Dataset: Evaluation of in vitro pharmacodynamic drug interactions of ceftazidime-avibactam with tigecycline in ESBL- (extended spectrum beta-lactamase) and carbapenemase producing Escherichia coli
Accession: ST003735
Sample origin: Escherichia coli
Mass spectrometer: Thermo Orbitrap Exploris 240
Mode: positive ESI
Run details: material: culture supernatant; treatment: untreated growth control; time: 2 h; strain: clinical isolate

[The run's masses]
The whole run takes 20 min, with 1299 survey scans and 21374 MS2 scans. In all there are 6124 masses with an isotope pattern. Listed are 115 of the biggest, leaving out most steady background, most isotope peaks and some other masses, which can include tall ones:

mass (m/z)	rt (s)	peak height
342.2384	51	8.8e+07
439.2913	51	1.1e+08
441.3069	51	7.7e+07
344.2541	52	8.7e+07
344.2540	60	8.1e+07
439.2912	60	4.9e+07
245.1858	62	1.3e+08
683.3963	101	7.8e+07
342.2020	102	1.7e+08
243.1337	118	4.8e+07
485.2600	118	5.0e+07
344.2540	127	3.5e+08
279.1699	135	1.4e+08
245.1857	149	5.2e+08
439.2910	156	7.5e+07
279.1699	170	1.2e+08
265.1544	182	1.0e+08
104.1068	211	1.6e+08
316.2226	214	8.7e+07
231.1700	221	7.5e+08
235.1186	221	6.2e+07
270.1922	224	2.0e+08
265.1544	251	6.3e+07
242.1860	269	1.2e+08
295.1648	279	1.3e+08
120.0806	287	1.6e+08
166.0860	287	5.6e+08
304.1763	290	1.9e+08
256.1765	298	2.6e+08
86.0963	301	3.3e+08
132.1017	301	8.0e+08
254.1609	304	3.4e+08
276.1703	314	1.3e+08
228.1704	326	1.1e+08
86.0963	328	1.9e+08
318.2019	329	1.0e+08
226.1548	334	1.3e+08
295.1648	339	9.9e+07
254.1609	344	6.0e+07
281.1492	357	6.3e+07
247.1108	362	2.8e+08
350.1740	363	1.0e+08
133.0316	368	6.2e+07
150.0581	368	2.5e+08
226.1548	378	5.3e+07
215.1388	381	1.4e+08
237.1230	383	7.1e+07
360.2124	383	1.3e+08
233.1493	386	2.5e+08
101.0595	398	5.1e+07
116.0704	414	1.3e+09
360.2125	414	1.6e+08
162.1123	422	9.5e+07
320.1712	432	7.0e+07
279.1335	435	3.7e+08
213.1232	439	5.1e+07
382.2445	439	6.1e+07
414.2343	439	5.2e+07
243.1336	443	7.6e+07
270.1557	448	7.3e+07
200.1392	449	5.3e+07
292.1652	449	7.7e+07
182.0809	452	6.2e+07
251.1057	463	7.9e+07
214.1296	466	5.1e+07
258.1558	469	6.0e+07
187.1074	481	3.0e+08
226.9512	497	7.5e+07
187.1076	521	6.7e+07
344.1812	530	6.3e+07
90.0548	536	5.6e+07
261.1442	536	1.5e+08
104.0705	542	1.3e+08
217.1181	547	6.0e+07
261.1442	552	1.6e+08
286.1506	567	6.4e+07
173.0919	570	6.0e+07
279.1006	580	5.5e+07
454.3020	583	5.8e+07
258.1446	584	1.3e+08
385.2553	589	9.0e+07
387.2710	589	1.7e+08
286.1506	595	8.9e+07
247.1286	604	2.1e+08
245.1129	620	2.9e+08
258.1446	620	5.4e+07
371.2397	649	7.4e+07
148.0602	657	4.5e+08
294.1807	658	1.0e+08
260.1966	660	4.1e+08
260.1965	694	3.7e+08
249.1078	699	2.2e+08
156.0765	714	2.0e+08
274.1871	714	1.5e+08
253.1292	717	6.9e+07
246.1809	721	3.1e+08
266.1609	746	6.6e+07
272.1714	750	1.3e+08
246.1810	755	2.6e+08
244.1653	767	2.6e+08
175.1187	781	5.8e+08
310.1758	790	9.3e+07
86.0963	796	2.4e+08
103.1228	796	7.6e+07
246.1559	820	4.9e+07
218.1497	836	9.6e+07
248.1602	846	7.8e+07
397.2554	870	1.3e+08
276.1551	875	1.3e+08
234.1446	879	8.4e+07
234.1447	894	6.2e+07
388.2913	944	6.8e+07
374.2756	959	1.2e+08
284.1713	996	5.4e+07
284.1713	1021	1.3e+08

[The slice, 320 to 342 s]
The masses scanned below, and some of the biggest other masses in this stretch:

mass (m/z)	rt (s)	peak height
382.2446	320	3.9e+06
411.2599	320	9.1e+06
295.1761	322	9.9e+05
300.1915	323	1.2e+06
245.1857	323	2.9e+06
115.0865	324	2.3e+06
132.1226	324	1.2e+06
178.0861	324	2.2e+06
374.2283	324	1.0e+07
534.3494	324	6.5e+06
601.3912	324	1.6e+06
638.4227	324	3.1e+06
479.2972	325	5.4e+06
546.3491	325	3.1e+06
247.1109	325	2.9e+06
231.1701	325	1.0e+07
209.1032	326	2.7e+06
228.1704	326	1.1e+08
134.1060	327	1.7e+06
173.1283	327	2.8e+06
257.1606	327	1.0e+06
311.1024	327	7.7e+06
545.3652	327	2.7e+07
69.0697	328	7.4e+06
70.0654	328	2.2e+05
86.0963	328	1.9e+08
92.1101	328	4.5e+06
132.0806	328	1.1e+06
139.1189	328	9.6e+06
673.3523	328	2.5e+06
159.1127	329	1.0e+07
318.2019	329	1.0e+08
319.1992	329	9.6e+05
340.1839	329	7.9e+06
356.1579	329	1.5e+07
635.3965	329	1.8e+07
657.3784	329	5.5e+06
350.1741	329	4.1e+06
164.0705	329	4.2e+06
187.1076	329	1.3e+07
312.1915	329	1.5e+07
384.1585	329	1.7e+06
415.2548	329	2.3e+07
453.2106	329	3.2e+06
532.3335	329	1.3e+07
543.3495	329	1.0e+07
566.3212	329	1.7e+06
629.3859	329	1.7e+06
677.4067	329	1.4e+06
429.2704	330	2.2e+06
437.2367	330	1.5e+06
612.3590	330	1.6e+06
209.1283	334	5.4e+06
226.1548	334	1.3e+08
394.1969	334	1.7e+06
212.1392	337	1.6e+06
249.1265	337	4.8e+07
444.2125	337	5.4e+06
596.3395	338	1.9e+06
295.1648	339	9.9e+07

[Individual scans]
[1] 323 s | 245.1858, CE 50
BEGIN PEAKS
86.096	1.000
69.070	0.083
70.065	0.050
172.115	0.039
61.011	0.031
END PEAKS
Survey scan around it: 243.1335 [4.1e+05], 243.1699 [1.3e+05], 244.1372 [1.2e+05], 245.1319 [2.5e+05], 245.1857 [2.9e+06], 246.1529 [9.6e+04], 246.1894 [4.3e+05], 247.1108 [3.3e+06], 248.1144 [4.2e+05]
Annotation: Tentatively H-Leu-Ile-OH, CCC(C)C(NC(=O)C(N)CC(C)C)C(=O)O or a related isomer (C12H24N2O3, [M+H]+).
Fragment ions:
- 69.070 C5H9+ loss of C7H16N2O3
- 70.065 C4H8N+ loss of C8H17NO3
- 86.096 C5H12N+ loss of C7H13NO3

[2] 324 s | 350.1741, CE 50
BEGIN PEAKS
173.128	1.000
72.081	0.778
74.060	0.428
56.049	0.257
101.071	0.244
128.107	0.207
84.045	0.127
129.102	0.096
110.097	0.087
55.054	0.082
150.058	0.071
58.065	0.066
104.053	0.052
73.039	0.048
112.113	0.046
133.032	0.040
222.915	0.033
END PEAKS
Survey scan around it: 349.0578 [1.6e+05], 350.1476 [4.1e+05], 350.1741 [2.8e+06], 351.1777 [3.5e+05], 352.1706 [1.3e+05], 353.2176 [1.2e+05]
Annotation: Tentatively Thr-Val-Met, CSCCC(NC(=O)C(NC(=O)C(N)C(C)O)C(C)C)C(=O)O or a related isomer (C14H27N3O5S, [M+H]+).
Fragment ions:
- 55.054 C4H7+
- 56.049 C3H6N+
- 58.065 C3H8N+
- 72.081 C4H10N+
- 73.039 C2H5N2O+
- 74.060 C3H8NO+
- 84.045 C4H6NO+
- 101.071 C4H9N2O+
- 104.053 C4H10NS+
- 110.097 C7H12N+
- 112.113 C7H14N+
- 128.107 C7H14NO+
- 129.102 C6H13N2O+
- 133.032 C5H9O2S+
- 150.058 C5H12NO2S+
- 173.128 C8H17N2O2+ loss of C6H11NO3S

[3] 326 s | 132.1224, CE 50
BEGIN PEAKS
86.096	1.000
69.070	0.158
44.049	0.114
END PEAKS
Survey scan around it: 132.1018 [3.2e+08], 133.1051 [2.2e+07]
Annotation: No confident formula. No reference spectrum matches. The spectrum may be mixed.

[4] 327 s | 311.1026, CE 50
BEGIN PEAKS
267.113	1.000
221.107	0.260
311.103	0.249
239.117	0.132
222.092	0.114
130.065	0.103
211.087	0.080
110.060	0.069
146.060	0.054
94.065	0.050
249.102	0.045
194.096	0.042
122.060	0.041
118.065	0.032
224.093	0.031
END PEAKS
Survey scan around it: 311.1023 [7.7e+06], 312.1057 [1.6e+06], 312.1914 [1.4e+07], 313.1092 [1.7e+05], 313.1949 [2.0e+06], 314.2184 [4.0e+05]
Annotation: Likely formula C17H14N2O4 ([M+H]+, ion C17H15N2O4+).
Fragment ions:
- 94.065 C6H8N+
- 110.060 C6H8NO+
- 122.060 C7H8NO+ loss of C10H7NO3
- 130.065 C9H8N+ loss of C8H7NO4
- 146.060 C9H8NO+ loss of C8H7NO3
- 194.096 C14H12N+ loss of C3H3NO4
- 211.087 C13H11N2O+ loss of C4H4O3
- 221.107 C15H13N2+ loss of C2H2O4
- 222.092 C15H12NO+ loss of C2H3NO3
- 239.117 C15H15N2O+ loss of C2O3
- 249.102 C16H13N2O+ loss of CH2O3
- 267.113 C16H15N2O2+ loss of CO2
- 311.103 C17H15N2O4+ (precursor)

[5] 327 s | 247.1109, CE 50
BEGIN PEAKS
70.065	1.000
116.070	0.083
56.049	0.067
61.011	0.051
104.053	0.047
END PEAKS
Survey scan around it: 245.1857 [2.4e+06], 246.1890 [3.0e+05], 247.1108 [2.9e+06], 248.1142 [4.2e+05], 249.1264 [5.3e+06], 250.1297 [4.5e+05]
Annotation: [M+H]+ of C10H18N2O3S; probably Methionylproline, CSCCC(N)C(=O)N1CCCC1C(=O)O or a near isomer.
Fragment ions:
- 56.049 C3H6N+ loss of C7H13NO3S
- 61.011 C2H5S+ loss of C8H14N2O3
- 70.065 C4H8N+ loss of C6H11NO3S
- 104.053 C4H10NS+ loss of C6H9NO3
- 116.070 C5H10NO2+ loss of C5H9NOS

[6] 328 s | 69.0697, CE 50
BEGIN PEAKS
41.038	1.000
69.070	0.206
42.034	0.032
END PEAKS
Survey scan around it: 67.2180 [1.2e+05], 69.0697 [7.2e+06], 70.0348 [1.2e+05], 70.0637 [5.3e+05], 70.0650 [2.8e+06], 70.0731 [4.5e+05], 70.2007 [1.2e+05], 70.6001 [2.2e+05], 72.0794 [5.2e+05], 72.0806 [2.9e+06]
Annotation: Best ion formula, uncertain: C5H9+. Possibly formed in the source.
Fragment ions:
- 41.038 C3H5+ loss of C2H4
- 69.070 C5H9+ (precursor)

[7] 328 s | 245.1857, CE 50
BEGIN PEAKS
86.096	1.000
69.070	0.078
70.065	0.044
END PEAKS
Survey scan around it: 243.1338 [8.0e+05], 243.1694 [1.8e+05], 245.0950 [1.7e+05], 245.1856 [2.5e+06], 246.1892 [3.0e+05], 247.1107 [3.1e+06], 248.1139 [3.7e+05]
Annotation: Tentatively H-Leu-Ile-OH, CCC(C)C(NC(=O)C(N)CC(C)C)C(=O)O or a related isomer (C12H24N2O3, [M+H]+). Likely class: Carboxylic acids and derivatives.
Fragment ions:
- 69.070 C5H9+ loss of C7H16N2O3
- 70.065 C4H8N+ loss of C8H17NO3
- 86.096 C5H12N+ loss of C7H13NO3

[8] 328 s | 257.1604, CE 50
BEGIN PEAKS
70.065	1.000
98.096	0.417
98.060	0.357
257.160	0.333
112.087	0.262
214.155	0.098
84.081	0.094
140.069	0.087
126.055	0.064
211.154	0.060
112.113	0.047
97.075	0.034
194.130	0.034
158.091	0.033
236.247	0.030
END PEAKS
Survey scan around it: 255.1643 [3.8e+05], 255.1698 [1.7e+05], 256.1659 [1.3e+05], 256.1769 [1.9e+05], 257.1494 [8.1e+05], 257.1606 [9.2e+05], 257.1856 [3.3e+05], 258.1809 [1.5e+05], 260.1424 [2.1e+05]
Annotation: Likely formula C11H20N4O3 ([M+H]+, ion C11H21N4O3+). Likely class: Carboxylic acids and derivatives. The spectrum may be mixed.
Fragment ions:
- 70.065 C4H8N+ loss of C7H13N3O3
- 84.081 C5H10N+ loss of C6H11N3O3
- 98.060 C5H8NO+ loss of C6H13N3O2
- 98.096 C6H12N+ loss of C5H9N3O3
- 112.087 C5H10N3+ loss of C6H11NO3
- 112.113 C7H14N+ loss of C4H7N3O3
- 126.055 C6H8NO2+ loss of C5H13N3O
- 214.155 C10H20N3O2+ loss of HNCO
- 257.160 C11H21N4O3+ (precursor)

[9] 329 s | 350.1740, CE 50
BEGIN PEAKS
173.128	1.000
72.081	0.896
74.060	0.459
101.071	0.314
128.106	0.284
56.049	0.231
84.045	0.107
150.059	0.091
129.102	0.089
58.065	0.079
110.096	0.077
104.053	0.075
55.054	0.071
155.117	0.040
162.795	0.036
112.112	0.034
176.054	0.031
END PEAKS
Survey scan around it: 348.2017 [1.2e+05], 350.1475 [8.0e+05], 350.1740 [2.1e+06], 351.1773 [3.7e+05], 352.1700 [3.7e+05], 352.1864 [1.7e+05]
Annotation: Tentatively Thr-Val-Met, CSCCC(NC(=O)C(NC(=O)C(N)C(C)O)C(C)C)C(=O)O or a related isomer (C14H27N3O5S, [M+H]+).
Fragment ions:
- 55.054 C4H7+
- 56.049 C3H6N+
- 58.065 C3H8N+
- 72.081 C4H10N+
- 74.060 C3H8NO+
- 84.045 C4H6NO+
- 101.071 C4H9N2O+
- 104.053 C4H10NS+
- 110.096 C7H12N+
- 128.106 C7H14NO+
- 129.102 C6H13N2O+
- 150.059 C5H12NO2S+
- 155.117 C8H15N2O+ loss of C6H13NO4S
- 173.128 C8H17N2O2+ loss of C6H11NO3S

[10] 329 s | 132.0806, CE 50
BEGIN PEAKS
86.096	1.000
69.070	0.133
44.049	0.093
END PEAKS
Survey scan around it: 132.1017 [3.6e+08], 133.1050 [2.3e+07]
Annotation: Best ion formula, uncertain: C9H10N+. Much of the strong signal is not assigned to this ion. The spectrum may be mixed.

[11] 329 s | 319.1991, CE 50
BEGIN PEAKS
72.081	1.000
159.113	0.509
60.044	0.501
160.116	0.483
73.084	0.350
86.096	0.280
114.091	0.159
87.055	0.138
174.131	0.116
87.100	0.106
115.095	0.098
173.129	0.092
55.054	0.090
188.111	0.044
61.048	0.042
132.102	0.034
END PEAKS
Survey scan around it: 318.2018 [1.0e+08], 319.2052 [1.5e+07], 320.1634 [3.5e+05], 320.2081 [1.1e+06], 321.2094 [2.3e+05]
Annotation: By mass alone: 159.113 C7H15N2O2+, 114.091 C6H12NO+, 87.055 C3H7N2O+, 86.096 C5H12N+, 72.081 C4H10N+, 60.044 C2H6NO+, 55.054 C4H7+. Often a marker: 86.096 (leucine or isoleucine immonium); isomers are possible. No confident formula. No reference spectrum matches. The spectrum may be mixed.

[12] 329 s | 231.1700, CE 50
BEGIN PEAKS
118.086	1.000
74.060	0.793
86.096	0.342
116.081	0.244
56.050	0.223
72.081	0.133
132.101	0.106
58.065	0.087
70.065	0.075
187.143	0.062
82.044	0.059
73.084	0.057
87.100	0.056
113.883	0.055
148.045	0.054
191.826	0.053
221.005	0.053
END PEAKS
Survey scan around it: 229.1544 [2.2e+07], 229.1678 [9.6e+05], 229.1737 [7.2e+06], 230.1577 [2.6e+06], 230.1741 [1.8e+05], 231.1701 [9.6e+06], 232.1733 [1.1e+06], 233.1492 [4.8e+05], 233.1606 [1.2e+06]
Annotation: The ion is C11H23N2O3+. Possibly formed in the source.
Fragment ions:
- 56.050 C3H6N+ loss of C8H17NO3
- 58.065 C3H8N+ loss of C8H15NO3
- 70.065 C4H8N+ loss of C7H15NO3
- 72.081 C4H10N+ loss of C7H13NO3
- 74.060 C3H8NO+ loss of C8H15NO2
- 86.096 C5H12N+ loss of C6H11NO3
- 118.086 C5H12NO2+ loss of C6H11NO
- 132.101 C6H14NO2+ loss of C5H9NO
- 187.143 C9H19N2O2+ loss of C2H4O

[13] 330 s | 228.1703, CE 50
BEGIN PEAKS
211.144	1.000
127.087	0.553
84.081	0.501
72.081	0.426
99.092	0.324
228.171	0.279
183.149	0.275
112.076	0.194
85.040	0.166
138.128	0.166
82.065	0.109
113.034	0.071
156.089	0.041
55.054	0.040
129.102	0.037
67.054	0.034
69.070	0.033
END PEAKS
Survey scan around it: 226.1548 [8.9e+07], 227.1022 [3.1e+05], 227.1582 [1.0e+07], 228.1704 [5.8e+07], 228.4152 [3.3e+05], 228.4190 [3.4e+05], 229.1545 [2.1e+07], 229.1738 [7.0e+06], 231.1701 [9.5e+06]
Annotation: The ion is C11H22N3O2+.
Fragment ions:
- 55.054 C4H7+ loss of C7H15N3O2
- 72.081 C4H10N+ loss of C7H12N2O2
- 82.065 C5H8N+ loss of C6H14N2O2
- 84.081 C5H10N+ loss of C6H12N2O2
- 85.040 C3H5N2O+ loss of C8H17NO
- 99.092 C5H11N2+ loss of C6H11NO2
- 112.076 C6H10NO+ loss of C5H12N2O
- 113.034 C4H5N2O2+ loss of C7H17N
- 127.087 C6H11N2O+ loss of C5H11NO
- 138.128 C9H16N+ loss of C2H6N2O2
- 183.149 C10H19N2O+ loss of CH3NO
- 211.144 C11H19N2O2+ loss of NH3
- 228.171 C11H22N3O2+ (precursor)

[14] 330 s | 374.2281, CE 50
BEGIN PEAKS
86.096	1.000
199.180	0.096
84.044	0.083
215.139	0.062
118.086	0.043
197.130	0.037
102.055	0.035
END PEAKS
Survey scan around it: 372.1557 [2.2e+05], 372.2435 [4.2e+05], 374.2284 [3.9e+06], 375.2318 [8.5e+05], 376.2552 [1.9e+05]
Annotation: Tentatively Ile-Ile-Glu, CCC(C)C(N)C(=O)NC(C(=O)NC(CCC(=O)O)C(=O)O)C(C)CC or a related isomer (C17H31N3O6, [M+H]+).
Fragment ions:
- 84.044 C4H6NO+
- 86.096 C5H12N+
- 118.086 C5H12NO2+
- 199.180 C11H23N2O+ loss of C6H9NO5
- 215.139 C10H19N2O3+ loss of C7H13NO3
Chance of each structure for C17H31N3O6 [M+H]+:
- Ile-Ile-Glu, CCC(C)C(N)C(=O)NC(C(=O)NC(CCC(=O)O)C(=O)O)C(C)CC, p=16%
- Leu-Leu-Glu, CC(C)CC(N)C(=O)NC(CC(C)C)C(=O)NC(CCC(=O)O)C(=O)O, p=10%
- Ile-Leu-Glu, CCC(C)C(N)C(=O)NC(CC(C)C)C(=O)NC(CCC(=O)O)C(=O)O, p=7%
- Leu-Ile-Glu, CCC(C)C(NC(=O)C(N)CC(C)C)C(=O)NC(CCC(=O)O)C(=O)O, p=5%
- other, p=62%

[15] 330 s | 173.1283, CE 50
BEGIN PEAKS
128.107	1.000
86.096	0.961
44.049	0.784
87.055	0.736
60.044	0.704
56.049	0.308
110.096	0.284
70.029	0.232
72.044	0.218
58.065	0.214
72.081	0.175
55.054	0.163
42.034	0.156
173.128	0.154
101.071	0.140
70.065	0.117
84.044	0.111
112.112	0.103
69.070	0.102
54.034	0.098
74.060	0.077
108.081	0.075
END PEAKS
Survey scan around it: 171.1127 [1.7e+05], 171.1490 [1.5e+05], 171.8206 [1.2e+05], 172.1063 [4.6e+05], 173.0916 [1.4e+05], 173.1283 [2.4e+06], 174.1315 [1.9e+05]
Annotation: The ion is C8H17N2O2+.
Fragment ions:
- 42.034 C2H4N+ loss of C6H13NO2
- 44.049 C2H6N+ loss of C6H11NO2
- 54.034 C3H4N+ loss of C5H13NO2
- 55.054 C4H7+ loss of C4H10N2O2
- 56.049 C3H6N+ loss of C5H11NO2
- 58.065 C3H8N+ loss of C5H9NO2
- 60.044 C2H6NO+ loss of C6H11NO
- 69.070 C5H9+ loss of C3H8N2O2
- 70.029 C3H4NO+ loss of C5H13NO
- 70.065 C4H8N+ loss of C4H9NO2
- 72.044 C3H6NO+ loss of C5H11NO
- 72.081 C4H10N+ loss of C4H7NO2
- 74.060 C3H8NO+ loss of C5H9NO
- 84.044 C4H6NO+ loss of C4H11NO
- 86.096 C5H12N+ loss of C3H5NO2
- 87.055 C3H7N2O+ loss of C5H10O
- 101.071 C4H9N2O+ loss of C4H8O
- 108.081 C7H10N+
- 110.096 C7H12N+ loss of CH5NO2
- 112.112 C7H14N+ loss of CH3NO2
- 128.107 C7H14NO+ loss of CH3NO
- 173.128 C8H17N2O2+ (precursor)

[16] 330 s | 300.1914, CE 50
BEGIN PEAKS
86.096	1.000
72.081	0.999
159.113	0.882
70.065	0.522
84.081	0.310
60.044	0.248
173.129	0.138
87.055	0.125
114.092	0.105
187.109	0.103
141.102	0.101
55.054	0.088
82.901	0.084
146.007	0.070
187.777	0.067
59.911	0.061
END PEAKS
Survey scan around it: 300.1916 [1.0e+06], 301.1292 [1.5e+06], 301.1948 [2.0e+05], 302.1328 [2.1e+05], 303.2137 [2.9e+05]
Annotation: Best ion formula, uncertain: C14H26N3O4+.
Fragment ions:
- 55.054 C4H7+
- 60.044 C2H6NO+
- 70.065 C4H8N+
- 72.081 C4H10N+
- 84.081 C5H10N+
- 86.096 C5H12N+
- 87.055 C3H7N2O+
- 114.092 C6H12NO+ loss of C8H14N2O3
- 141.102 C7H13N2O+ loss of C7H13NO3
- 159.113 C7H15N2O2+ loss of C7H11NO2
- 173.129 C8H17N2O2+ loss of C6H9NO2

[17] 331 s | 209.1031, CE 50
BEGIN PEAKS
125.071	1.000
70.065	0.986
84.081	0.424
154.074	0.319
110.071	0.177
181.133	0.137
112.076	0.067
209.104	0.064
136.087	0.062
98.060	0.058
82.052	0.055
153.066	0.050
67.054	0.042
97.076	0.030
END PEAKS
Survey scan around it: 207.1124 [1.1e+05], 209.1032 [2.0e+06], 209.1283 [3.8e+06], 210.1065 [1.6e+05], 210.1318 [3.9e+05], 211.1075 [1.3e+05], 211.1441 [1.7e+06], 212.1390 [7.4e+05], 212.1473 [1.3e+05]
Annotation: Best ion formula, uncertain: C9H13N4O2+. The spectrum may be mixed.
Fragment ions:
- 67.054 C5H7+ loss of C4H6N4O2
- 70.065 C4H8N+ loss of C5H5N3O2
- 84.081 C5H10N+ loss of C4H3N3O2
- 98.060 C5H8NO+ loss of C4H5N3O
- 110.071 C5H8N3+ loss of C4H5NO2
- 112.076 C6H10NO+ loss of C3H3N3O
- 125.071 C6H9N2O+ loss of C3H4N2O
- 136.087 C7H10N3+ loss of C2H3NO2
- 153.066 C7H9N2O2+ loss of C2H4N2
- 154.074 C7H10N2O2+•
- 209.104 C9H13N4O2+ (precursor)

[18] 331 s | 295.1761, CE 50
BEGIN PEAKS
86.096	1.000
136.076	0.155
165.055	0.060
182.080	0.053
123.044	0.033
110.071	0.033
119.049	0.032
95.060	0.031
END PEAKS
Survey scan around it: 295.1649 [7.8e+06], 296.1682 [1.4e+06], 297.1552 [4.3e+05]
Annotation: Best ion formula, uncertain: C14H23N4O3+. Another ion of the same compound would help confirm this. The spectrum may be mixed.
Fragment ions:
- 86.096 C5H12N+
- 136.076 C8H10NO+ loss of C6H13N3O2
- 165.055 C9H9O3+ loss of C5H14N4
- 182.080 C9H12NO3+ loss of C5H11N3

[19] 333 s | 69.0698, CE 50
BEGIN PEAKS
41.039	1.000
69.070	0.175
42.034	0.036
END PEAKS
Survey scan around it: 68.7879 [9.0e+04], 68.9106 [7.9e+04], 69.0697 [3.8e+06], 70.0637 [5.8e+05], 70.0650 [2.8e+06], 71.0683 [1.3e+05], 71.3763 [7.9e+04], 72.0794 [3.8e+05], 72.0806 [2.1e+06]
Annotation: The ion is C5H9+. Possibly formed in the source.
Fragment ions:
- 41.039 C3H5+ loss of C2H4
- 69.070 C5H9+ (precursor)

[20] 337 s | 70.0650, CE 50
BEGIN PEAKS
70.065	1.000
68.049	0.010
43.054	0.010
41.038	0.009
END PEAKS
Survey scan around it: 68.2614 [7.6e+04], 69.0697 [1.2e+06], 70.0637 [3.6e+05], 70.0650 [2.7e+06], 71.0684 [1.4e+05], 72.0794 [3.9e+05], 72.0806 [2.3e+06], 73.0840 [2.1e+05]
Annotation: The ion is C4H8N+. Possibly formed in the source.
Fragment ions:
- 41.038 C3H5+ loss of CH3N
- 43.054 C3H7+ loss of HCN
- 70.065 C4H8N+ (precursor)

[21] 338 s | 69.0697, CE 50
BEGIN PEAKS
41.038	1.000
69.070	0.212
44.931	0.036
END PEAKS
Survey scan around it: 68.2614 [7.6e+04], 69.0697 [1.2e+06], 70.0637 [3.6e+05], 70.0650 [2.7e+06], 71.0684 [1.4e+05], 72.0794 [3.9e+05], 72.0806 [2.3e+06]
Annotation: The ion is C5H9+. A better scan would help confirm this.
Fragment ions:
- 41.038 C3H5+ loss of C2H4
- 69.070 C5H9+ (precursor)

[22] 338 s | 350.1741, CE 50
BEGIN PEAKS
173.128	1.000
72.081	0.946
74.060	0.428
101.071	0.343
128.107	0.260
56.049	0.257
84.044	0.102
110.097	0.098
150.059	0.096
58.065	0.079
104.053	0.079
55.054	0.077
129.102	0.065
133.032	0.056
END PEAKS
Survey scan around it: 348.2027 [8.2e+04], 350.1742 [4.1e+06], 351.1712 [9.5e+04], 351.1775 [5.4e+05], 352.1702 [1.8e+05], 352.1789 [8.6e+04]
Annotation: Tentatively Thr-Val-Met, CSCCC(NC(=O)C(NC(=O)C(N)C(C)O)C(C)C)C(=O)O or a related isomer (C14H27N3O5S, [M+H]+).
Fragment ions:
- 55.054 C4H7+
- 56.049 C3H6N+
- 58.065 C3H8N+
- 72.081 C4H10N+
- 74.060 C3H8NO+
- 84.044 C4H6NO+
- 101.071 C4H9N2O+
- 104.053 C4H10NS+
- 110.097 C7H12N+
- 128.107 C7H14NO+
- 129.102 C6H13N2O+
- 133.032 C5H9O2S+
- 150.059 C5H12NO2S+
- 173.128 C8H17N2O2+ loss of C6H11NO3S

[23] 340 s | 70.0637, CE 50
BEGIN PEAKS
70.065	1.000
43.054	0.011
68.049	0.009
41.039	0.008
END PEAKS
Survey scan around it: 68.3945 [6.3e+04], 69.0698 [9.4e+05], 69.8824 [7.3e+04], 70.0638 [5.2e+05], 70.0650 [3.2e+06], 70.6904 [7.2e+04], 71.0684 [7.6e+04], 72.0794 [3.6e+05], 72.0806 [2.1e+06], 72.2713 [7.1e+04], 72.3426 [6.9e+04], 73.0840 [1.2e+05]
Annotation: Best ion formula, uncertain: C4H8N+.
Fragment ions:
- 41.039 C3H5+ loss of CH3N
- 43.054 C3H7+ loss of HCN
- 70.065 C4H8N+ (precursor)

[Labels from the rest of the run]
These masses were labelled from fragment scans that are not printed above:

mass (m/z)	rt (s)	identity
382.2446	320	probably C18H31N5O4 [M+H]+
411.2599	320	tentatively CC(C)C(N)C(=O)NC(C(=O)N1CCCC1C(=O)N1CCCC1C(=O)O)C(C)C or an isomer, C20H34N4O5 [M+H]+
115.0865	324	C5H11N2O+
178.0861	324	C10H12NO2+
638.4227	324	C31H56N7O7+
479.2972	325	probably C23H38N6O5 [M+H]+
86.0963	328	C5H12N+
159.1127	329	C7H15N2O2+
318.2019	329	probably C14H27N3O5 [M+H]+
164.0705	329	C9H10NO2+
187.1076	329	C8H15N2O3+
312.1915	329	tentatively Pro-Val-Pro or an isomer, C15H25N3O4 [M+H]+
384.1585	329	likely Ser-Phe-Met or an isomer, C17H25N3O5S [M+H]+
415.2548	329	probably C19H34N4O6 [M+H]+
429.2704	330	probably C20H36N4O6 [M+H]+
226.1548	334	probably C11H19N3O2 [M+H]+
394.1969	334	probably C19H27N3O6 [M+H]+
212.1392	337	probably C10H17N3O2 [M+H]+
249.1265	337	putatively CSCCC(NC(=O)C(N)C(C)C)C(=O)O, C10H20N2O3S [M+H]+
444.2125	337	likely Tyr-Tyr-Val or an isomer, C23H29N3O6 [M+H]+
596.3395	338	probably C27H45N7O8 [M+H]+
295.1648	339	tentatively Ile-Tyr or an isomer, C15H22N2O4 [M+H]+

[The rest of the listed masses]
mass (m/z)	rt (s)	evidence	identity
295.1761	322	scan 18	tentatively C14H23N4O3+ (the spectrum may be mixed)
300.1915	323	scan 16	tentatively C14H26N3O4+
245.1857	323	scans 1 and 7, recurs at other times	tentatively H-Leu-Ile-OH or an isomer, C12H24N2O3 [M+H]+ (perhaps background, or a peak's tail)
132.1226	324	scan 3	unknown
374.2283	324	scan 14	tentatively Ile-Ile-Glu or an isomer, C17H31N3O6 [M+H]+
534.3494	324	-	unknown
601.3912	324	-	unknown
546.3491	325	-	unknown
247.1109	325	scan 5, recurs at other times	likely Methionylproline or an isomer, C10H18N2O3S [M+H]+ (perhaps background, or a peak's tail)
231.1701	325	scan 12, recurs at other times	C11H23N2O3+ (perhaps background, or a peak's tail)
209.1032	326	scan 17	tentatively C9H13N4O2+ (the spectrum may be mixed)
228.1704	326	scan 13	C11H22N3O2+
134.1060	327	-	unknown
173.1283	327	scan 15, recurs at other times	C8H17N2O2+ (perhaps background, or a peak's tail)
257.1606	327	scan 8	probably C11H20N4O3 [M+H]+ (the spectrum may be mixed)
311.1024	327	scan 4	probably C17H14N2O4 [M+H]+
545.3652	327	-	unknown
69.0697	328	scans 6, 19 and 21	tentatively C5H9+
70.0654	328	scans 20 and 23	C4H8N+
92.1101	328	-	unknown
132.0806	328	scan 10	tentatively C9H10N+ (the spectrum may be mixed)
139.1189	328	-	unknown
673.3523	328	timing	probably [2M+K]+ of the molecule that gives 318.2019 (C14H27N3O5)
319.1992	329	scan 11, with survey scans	probably an isotope peak of 318.2019
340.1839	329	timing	probably [M+Na]+ of the molecule that gives 318.2019 (C14H27N3O5)
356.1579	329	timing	probably [M+K]+ of the molecule that gives 318.2019 (C14H27N3O5)
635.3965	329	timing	probably [2M+H]+ of the molecule that gives 318.2019 (C14H27N3O5)
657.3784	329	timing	probably [2M+Na]+ of the molecule that gives 318.2019 (C14H27N3O5)
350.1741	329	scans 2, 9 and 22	tentatively Thr-Val-Met or an isomer, C14H27N3O5S [M+H]+
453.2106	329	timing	probably [M+K]+ of the molecule that gives 415.2548 (C19H34N4O6)
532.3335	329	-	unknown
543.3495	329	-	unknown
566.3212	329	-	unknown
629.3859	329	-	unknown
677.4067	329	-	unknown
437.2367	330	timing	probably [M+Na]+ of the molecule that gives 415.2548 (C19H34N4O6)
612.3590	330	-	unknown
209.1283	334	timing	probably [M+H-NH3]+ of the molecule that gives 226.1548 (C11H19N3O2)

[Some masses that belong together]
- At 329 s, 6 masses probably come from one molecule, C14H27N3O5: 318.2019 [M+H]+, 340.1839 [M+Na]+, 356.1579 [M+K]+, 635.3965 [2M+H]+, 657.3784 [2M+Na]+ and 673.3523 [2M+K]+.
- At 329 s, 3 masses probably come from one molecule, C19H34N4O6: 415.2548 [M+H]+, 437.2367 [M+Na]+ and 453.2106 [M+K]+.
- At 334 s, 2 masses probably come from one molecule, C11H19N3O2: 226.1548 [M+H]+ and 209.1283 [M+H-NH3]+.